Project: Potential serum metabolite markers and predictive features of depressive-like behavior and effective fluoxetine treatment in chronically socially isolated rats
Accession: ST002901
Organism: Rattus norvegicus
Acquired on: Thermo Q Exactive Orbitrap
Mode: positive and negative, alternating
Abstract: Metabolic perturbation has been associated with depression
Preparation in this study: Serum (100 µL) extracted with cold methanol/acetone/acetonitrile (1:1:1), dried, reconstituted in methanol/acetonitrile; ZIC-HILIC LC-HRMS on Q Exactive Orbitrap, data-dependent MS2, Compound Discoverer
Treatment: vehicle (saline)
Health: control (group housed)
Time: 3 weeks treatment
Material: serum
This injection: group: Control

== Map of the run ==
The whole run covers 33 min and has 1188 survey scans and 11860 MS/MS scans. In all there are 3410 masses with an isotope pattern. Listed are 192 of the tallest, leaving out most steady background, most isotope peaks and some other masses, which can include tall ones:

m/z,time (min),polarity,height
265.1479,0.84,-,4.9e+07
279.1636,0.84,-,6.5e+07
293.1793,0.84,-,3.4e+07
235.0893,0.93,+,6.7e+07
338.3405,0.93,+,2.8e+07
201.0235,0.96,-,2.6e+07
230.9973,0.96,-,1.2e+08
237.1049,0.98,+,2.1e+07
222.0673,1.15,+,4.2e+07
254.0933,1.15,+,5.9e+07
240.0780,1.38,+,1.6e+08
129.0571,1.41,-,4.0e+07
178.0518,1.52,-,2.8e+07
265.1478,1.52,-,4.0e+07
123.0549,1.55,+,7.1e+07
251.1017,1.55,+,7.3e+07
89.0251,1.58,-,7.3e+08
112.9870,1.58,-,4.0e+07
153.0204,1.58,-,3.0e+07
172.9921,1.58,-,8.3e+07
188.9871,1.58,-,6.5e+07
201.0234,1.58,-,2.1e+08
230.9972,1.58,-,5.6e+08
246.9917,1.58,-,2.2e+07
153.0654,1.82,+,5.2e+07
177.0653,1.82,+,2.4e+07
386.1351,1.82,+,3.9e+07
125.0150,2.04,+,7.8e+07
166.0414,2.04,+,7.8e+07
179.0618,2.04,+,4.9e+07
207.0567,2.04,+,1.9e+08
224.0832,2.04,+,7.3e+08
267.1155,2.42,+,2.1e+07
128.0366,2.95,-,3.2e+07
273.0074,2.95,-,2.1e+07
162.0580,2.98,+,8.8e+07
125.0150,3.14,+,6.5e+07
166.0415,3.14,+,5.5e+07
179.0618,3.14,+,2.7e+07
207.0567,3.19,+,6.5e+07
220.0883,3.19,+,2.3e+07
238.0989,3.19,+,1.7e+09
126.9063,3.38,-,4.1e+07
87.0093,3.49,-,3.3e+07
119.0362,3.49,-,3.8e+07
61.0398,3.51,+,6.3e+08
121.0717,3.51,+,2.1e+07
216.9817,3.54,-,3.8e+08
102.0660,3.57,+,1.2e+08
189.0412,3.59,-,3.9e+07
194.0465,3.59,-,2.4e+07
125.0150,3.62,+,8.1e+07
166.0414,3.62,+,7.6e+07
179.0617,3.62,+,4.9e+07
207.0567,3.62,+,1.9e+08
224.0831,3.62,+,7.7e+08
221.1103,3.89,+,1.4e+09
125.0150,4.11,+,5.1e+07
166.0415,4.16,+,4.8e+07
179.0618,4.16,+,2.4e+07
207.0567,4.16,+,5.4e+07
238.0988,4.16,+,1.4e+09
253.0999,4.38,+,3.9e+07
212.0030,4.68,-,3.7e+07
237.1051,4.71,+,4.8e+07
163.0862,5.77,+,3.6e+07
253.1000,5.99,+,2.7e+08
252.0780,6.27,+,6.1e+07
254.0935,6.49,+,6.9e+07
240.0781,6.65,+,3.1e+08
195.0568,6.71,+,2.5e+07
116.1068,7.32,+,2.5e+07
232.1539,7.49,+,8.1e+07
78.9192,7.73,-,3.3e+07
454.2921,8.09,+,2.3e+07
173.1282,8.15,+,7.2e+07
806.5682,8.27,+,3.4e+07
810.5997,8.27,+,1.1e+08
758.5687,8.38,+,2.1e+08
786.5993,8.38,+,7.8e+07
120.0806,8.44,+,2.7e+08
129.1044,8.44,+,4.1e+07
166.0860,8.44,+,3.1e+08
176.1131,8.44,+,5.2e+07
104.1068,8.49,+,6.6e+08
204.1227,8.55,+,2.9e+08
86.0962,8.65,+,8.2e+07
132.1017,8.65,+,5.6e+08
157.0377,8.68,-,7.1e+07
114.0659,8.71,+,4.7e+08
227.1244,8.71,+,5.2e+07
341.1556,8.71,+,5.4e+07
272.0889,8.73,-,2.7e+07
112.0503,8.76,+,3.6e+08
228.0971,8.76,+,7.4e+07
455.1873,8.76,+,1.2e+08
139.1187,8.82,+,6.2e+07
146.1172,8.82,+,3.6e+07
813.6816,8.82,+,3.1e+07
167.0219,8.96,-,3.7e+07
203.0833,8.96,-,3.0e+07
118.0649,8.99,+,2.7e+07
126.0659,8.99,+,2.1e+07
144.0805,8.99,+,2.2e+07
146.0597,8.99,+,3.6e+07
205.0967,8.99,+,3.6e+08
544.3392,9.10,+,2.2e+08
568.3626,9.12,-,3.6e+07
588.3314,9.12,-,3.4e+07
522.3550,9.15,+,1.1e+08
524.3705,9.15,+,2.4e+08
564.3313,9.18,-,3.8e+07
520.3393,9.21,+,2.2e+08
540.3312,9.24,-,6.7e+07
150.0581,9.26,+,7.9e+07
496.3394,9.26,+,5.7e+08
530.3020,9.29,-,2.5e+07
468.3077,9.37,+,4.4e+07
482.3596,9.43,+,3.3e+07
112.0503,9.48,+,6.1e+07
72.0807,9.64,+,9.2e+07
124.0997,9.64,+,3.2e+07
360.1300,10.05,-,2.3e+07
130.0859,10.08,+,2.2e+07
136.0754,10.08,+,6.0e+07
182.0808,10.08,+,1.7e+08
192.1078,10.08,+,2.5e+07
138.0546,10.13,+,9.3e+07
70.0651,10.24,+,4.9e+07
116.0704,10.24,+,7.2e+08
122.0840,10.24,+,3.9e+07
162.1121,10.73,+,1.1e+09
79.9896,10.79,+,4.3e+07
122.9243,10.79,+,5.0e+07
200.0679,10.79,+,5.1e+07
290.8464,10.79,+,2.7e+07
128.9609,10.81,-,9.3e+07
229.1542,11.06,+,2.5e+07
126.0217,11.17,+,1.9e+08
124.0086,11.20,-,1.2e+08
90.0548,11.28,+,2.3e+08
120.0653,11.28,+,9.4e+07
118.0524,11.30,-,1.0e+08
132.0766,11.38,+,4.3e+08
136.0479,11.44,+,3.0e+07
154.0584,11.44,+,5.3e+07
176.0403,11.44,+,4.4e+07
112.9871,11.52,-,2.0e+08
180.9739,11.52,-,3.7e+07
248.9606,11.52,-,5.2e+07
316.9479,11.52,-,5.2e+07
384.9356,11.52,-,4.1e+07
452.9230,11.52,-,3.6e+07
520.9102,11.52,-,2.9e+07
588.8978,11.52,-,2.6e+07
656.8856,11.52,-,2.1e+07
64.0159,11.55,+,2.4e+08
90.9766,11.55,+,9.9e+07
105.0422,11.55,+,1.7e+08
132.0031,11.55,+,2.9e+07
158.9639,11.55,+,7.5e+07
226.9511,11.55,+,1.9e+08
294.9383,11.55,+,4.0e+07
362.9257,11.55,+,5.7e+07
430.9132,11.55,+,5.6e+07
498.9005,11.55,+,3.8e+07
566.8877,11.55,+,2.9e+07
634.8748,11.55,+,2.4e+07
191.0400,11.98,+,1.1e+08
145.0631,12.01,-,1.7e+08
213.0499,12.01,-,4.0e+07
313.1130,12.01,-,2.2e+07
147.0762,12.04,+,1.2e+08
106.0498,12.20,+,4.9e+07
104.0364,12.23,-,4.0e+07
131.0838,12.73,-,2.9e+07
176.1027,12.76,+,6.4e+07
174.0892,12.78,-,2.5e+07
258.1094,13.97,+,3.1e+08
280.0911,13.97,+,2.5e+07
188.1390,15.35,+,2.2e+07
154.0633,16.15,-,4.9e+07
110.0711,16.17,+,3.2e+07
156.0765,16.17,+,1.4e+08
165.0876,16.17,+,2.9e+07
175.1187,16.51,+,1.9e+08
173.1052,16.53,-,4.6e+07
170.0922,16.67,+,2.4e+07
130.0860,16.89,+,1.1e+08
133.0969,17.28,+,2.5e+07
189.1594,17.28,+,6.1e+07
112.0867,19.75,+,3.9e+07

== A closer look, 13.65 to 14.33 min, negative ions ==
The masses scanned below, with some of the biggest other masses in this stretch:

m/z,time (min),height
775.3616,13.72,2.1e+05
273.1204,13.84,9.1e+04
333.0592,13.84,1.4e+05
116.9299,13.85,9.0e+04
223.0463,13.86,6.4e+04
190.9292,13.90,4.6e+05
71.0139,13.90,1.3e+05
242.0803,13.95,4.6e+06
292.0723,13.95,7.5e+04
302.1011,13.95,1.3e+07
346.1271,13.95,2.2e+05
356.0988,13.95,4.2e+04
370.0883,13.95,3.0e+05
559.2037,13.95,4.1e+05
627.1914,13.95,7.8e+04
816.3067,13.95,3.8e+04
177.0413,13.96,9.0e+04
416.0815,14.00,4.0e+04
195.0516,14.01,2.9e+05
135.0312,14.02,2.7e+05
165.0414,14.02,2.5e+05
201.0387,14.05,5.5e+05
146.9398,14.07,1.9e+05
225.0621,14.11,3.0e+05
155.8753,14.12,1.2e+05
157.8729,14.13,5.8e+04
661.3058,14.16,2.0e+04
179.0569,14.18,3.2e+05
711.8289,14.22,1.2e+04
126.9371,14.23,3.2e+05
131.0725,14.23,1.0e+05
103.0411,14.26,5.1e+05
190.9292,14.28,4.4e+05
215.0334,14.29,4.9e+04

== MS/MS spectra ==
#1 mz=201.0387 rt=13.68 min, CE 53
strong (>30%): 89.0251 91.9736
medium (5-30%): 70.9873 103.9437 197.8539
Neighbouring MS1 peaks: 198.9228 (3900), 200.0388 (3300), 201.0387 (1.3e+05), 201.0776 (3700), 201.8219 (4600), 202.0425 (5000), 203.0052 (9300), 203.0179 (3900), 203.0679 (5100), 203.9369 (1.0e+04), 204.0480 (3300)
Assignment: Reads as inorganic or metal-containing ion. Confidence 0.65.

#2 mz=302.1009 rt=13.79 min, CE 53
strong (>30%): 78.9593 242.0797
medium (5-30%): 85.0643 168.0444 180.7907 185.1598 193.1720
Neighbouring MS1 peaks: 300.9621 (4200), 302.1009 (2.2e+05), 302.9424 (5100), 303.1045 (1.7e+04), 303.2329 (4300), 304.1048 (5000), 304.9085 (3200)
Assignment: The ion is C9H21NO8P-. Confidence 1.00. Likely class: Organic phosphoric acids and derivatives.
Assigned peaks:
78.9593 O3P-
168.0444 C4H11NO4P-
242.0797 C7H17NO6P- (C2H4O2 lost)

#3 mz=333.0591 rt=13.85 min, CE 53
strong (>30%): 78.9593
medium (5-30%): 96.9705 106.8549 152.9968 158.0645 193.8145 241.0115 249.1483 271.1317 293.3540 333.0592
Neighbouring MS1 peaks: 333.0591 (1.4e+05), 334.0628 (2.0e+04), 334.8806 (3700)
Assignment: Likely formula C9H19O11P ([M-H]-, ion C9H18O11P-). Confidence 0.97.
Assigned peaks:
78.9593 O3P-
96.9705 H2O4P-
152.9968 C3H6O5P-
333.0592 C9H18O11P- precursor
Candidates for C9H19O11P [M-H]-, with the chance of each:
Glycerylphosphoinositol, O=P(O)(OCC(O)CO)OC1C(O)C(O)C(O)C(O)C1O, p=38%
O=P(O)(OCC(O)CO)OC1OC(CO)C(O)C(O)C1O, p=5%
O=P(O)(OC(CO)CO)OC1C(O)C(O)C(O)C(O)C1O (in silico), p=3%
none of these, p=54%

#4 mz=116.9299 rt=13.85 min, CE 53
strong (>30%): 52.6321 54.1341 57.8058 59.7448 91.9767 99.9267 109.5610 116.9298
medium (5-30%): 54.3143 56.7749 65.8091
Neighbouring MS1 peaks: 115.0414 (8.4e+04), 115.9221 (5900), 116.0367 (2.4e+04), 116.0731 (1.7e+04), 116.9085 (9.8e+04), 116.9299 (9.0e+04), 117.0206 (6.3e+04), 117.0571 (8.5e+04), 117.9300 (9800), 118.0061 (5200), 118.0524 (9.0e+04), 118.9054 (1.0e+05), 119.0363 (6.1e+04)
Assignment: Reads as inorganic or metal-containing ion. This scan alone may not settle the call. Confidence 0.78. The spectrum may be mixed.

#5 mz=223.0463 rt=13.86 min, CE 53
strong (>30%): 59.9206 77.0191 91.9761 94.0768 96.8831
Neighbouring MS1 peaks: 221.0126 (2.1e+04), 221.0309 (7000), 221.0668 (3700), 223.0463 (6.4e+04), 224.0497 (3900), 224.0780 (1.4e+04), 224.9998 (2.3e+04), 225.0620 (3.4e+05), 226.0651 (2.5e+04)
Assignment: Reads as inorganic or metal-containing ion. Confidence 0.65.

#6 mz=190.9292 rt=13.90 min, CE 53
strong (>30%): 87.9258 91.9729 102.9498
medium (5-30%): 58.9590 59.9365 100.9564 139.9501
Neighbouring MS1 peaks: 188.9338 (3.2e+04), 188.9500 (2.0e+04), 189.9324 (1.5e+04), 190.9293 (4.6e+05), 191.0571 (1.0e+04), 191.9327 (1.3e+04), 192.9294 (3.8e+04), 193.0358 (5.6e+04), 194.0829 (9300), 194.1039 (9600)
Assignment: Reads as inorganic or metal-containing ion. This scan alone may not settle the call. Confidence 0.78.

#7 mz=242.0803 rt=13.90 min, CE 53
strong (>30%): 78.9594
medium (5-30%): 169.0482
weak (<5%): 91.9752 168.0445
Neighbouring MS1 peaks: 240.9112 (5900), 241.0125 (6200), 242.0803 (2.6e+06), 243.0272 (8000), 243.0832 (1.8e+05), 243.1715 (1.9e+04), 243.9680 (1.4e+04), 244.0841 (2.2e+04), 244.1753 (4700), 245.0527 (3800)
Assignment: Appears at about the same time as scan 2, whose fragments include this mass, so it may be a piece formed before the scan. Without that clue: Likely formula C7H18NO6P ([M-H]-, ion C7H17NO6P-). Confidence 0.82.
Assigned peaks:
78.9594 O3P-
168.0445 C4H11NO4P- (C3H6O2 lost)

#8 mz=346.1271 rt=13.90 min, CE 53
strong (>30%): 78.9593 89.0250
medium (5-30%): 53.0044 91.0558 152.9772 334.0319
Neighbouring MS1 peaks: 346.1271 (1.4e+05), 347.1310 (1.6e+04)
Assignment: Tentative formulas, best first: C11H25NO9P- 0.49.

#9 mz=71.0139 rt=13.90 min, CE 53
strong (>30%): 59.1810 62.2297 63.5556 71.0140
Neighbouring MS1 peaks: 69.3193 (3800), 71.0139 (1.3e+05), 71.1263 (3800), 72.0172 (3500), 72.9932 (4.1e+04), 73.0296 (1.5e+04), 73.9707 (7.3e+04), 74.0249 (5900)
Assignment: Ion formula probably C3H3O2-. This ion alone may not settle the call.

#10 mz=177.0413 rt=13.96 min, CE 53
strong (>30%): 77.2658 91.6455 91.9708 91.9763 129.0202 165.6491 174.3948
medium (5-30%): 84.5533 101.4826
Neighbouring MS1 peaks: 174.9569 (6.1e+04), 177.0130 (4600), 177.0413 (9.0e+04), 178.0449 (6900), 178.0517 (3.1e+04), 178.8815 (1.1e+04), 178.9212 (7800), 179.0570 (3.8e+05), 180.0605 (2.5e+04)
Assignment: Ion formula probably C7H5N4O2-. This ion alone may not settle the call. Much of the strong signal is not assigned to this ion.

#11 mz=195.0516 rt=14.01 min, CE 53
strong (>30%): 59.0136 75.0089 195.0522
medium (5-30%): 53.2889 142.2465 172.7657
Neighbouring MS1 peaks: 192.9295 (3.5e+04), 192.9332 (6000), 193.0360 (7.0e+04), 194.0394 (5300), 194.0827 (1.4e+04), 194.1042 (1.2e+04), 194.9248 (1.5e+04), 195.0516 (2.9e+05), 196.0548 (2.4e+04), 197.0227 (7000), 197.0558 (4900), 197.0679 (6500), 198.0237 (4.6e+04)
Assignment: Ion formula probably C7H7N4O3-. This scan alone may not settle the call. Confidence 0.75.
Assigned peaks:
59.0136 C2H3O2-
75.0089 C2H3O3-
195.0522 C7H7N4O3- precursor

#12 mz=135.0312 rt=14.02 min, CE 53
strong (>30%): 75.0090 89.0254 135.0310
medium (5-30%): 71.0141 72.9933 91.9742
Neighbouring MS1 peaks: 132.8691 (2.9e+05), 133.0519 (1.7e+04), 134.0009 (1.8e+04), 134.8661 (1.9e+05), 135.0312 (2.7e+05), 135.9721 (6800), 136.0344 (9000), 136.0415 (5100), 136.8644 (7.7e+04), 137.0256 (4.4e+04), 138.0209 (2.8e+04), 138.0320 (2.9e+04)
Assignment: Losses from the precursor: CH2O2 to 89.0254.

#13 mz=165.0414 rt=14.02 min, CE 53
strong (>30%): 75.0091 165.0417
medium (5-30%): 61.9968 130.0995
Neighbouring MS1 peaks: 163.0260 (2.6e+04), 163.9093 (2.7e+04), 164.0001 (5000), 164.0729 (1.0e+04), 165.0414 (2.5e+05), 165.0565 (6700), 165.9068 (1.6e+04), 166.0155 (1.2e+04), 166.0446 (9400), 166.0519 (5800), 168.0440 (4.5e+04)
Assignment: Ion formula probably C6H5N4O2-. Much of the strong signal is not assigned to this ion.

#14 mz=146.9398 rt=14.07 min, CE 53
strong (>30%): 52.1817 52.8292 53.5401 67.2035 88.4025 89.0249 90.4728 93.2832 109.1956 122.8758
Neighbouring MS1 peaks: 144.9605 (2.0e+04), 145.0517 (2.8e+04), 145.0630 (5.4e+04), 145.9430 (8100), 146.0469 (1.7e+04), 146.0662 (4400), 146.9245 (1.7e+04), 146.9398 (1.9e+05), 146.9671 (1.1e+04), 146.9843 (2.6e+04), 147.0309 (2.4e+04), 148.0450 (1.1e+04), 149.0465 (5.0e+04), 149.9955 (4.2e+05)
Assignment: Reads as inorganic or metal-containing ion. This scan alone may not settle the call. Confidence 0.78.

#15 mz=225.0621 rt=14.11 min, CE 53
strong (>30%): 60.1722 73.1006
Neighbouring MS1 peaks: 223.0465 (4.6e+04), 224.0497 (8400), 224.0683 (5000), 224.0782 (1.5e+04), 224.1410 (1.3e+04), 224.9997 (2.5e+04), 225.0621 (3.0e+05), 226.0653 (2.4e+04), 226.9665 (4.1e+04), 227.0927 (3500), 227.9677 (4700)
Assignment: Ion formula probably C8H9N4O4-. This ion alone may not settle the call. Much of the strong signal is not assigned to this ion.

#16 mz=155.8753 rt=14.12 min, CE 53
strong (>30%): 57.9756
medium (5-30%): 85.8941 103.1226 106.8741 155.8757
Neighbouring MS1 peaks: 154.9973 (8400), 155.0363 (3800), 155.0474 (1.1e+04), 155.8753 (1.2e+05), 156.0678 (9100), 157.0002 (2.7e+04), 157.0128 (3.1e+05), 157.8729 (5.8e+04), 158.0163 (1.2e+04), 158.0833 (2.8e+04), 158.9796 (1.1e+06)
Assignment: Reads as inorganic or metal-containing ion. Confidence 0.65.

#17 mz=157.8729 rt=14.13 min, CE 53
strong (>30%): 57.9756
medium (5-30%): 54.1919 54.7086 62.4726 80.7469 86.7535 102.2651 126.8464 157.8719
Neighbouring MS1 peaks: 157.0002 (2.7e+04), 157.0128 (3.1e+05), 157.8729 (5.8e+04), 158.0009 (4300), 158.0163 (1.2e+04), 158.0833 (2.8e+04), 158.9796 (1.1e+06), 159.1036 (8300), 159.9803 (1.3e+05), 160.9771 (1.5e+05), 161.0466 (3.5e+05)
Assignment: Reads as inorganic or metal-containing ion. Confidence 0.80.

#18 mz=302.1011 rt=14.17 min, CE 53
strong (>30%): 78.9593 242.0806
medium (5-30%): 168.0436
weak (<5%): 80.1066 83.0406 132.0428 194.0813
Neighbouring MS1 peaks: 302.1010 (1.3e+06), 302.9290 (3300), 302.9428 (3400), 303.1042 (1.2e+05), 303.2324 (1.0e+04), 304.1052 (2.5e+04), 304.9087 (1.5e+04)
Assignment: The ion is C9H21NO8P-. Confidence 1.00. Likely class: Organic phosphoric acids and derivatives.
Assigned peaks:
78.9593 O3P-
168.0436 C4H11NO4P-
242.0806 C7H17NO6P- (C2H4O2 lost)

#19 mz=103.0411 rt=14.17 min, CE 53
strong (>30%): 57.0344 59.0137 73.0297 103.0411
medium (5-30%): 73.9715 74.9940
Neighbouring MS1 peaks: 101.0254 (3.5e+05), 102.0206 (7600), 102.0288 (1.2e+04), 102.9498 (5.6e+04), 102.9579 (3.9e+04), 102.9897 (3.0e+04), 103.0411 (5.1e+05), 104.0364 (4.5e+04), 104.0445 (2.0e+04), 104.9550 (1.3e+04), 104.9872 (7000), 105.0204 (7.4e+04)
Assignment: Unassigned.

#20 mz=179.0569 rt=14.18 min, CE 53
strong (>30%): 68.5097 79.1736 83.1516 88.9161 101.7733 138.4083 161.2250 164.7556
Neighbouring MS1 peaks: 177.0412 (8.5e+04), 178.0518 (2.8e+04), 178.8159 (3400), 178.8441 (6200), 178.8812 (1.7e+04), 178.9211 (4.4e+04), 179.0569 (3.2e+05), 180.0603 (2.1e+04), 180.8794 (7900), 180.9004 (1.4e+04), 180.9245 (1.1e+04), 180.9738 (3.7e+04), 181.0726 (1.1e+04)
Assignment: Ion formula probably C7H7N4O2-. This scan alone may not settle the call. Much of the strong signal is not assigned to this ion.

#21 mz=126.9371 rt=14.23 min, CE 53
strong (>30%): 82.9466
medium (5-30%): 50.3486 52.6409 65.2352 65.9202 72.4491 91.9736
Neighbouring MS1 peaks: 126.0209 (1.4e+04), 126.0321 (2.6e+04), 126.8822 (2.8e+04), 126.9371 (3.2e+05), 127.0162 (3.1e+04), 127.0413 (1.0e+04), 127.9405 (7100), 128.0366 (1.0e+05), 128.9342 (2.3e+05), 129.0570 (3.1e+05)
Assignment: Reads as inorganic or metal-containing ion. This scan alone may not settle the call. Confidence 0.78.

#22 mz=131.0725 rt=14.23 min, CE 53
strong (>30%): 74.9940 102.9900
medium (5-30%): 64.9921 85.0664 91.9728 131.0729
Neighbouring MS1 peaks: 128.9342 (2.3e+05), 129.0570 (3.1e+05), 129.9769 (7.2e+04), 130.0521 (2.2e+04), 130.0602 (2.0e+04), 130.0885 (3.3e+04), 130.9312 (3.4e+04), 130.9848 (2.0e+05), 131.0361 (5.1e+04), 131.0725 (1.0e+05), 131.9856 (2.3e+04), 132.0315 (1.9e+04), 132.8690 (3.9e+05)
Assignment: Unassigned. The spectrum may be mixed.

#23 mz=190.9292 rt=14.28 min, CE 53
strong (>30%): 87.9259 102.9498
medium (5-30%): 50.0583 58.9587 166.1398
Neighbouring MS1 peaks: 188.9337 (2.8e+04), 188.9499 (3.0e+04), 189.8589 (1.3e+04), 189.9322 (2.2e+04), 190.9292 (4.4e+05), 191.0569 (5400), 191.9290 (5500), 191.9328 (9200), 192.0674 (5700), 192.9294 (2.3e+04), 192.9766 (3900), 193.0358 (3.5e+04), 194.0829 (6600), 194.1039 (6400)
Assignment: Reads as inorganic or metal-containing ion. Confidence 0.65.

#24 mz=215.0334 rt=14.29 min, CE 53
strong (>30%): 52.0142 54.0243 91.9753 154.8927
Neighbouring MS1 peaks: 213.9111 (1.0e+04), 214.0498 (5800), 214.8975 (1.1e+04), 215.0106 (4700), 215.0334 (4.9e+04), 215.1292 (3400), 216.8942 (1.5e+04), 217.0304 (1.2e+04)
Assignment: Ion formula probably C7H8ClN4O2-. This ion alone may not settle the call. Much of the strong signal is not assigned to this ion.

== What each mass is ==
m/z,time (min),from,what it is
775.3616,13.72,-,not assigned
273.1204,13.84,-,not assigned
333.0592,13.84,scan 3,probably C9H19O11P [M-H]-
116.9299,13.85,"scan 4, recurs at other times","probably an inorganic or metal-containing ion (perhaps background, or a peak's tail)"
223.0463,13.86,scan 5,probably an inorganic or metal-containing ion
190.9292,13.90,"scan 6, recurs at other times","probably an inorganic or metal-containing ion (perhaps background, or a peak's tail)"
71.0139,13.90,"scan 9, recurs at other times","tentatively C3H3O2- (perhaps background, or a peak's tail)"
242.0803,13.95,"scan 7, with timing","C7H17NO6P-, probably an in-source fragment of the molecule that gives 302.1011 (C9H21NO8P-)"
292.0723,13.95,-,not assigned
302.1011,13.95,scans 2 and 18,C9H21NO8P-
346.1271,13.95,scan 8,not assigned
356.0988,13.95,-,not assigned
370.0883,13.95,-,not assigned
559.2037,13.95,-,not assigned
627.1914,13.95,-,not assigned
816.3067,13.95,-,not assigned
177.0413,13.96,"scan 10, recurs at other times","tentatively C7H5N4O2- (the spectrum may be mixed) (perhaps background, or a peak's tail)"
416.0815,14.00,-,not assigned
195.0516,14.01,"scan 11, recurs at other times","tentatively C7H7N4O3- (perhaps background, or a peak's tail)"
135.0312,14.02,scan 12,not assigned
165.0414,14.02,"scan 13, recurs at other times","tentatively C6H5N4O2- (the spectrum may be mixed) (perhaps background, or a peak's tail)"
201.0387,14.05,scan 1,probably an inorganic or metal-containing ion
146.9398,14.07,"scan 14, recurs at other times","probably an inorganic or metal-containing ion (perhaps background, or a peak's tail)"
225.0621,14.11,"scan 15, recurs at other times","tentatively C8H9N4O4- (the spectrum may be mixed) (perhaps background, or a peak's tail)"
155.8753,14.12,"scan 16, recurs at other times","probably an inorganic or metal-containing ion (perhaps background, or a peak's tail)"
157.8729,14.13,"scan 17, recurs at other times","probably an inorganic or metal-containing ion (perhaps background, or a peak's tail)"
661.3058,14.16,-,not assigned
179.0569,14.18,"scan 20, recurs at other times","tentatively C7H7N4O2- (the spectrum may be mixed) (perhaps background, or a peak's tail)"
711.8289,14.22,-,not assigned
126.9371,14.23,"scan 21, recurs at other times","probably an inorganic or metal-containing ion (perhaps background, or a peak's tail)"
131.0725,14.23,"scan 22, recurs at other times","not assigned (perhaps background, or a peak's tail)"
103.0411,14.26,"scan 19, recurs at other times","not assigned (perhaps background, or a peak's tail)"
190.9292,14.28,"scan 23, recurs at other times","probably an inorganic or metal-containing ion (perhaps background, or a peak's tail)"
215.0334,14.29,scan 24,tentatively C7H8ClN4O2- (the spectrum may be mixed)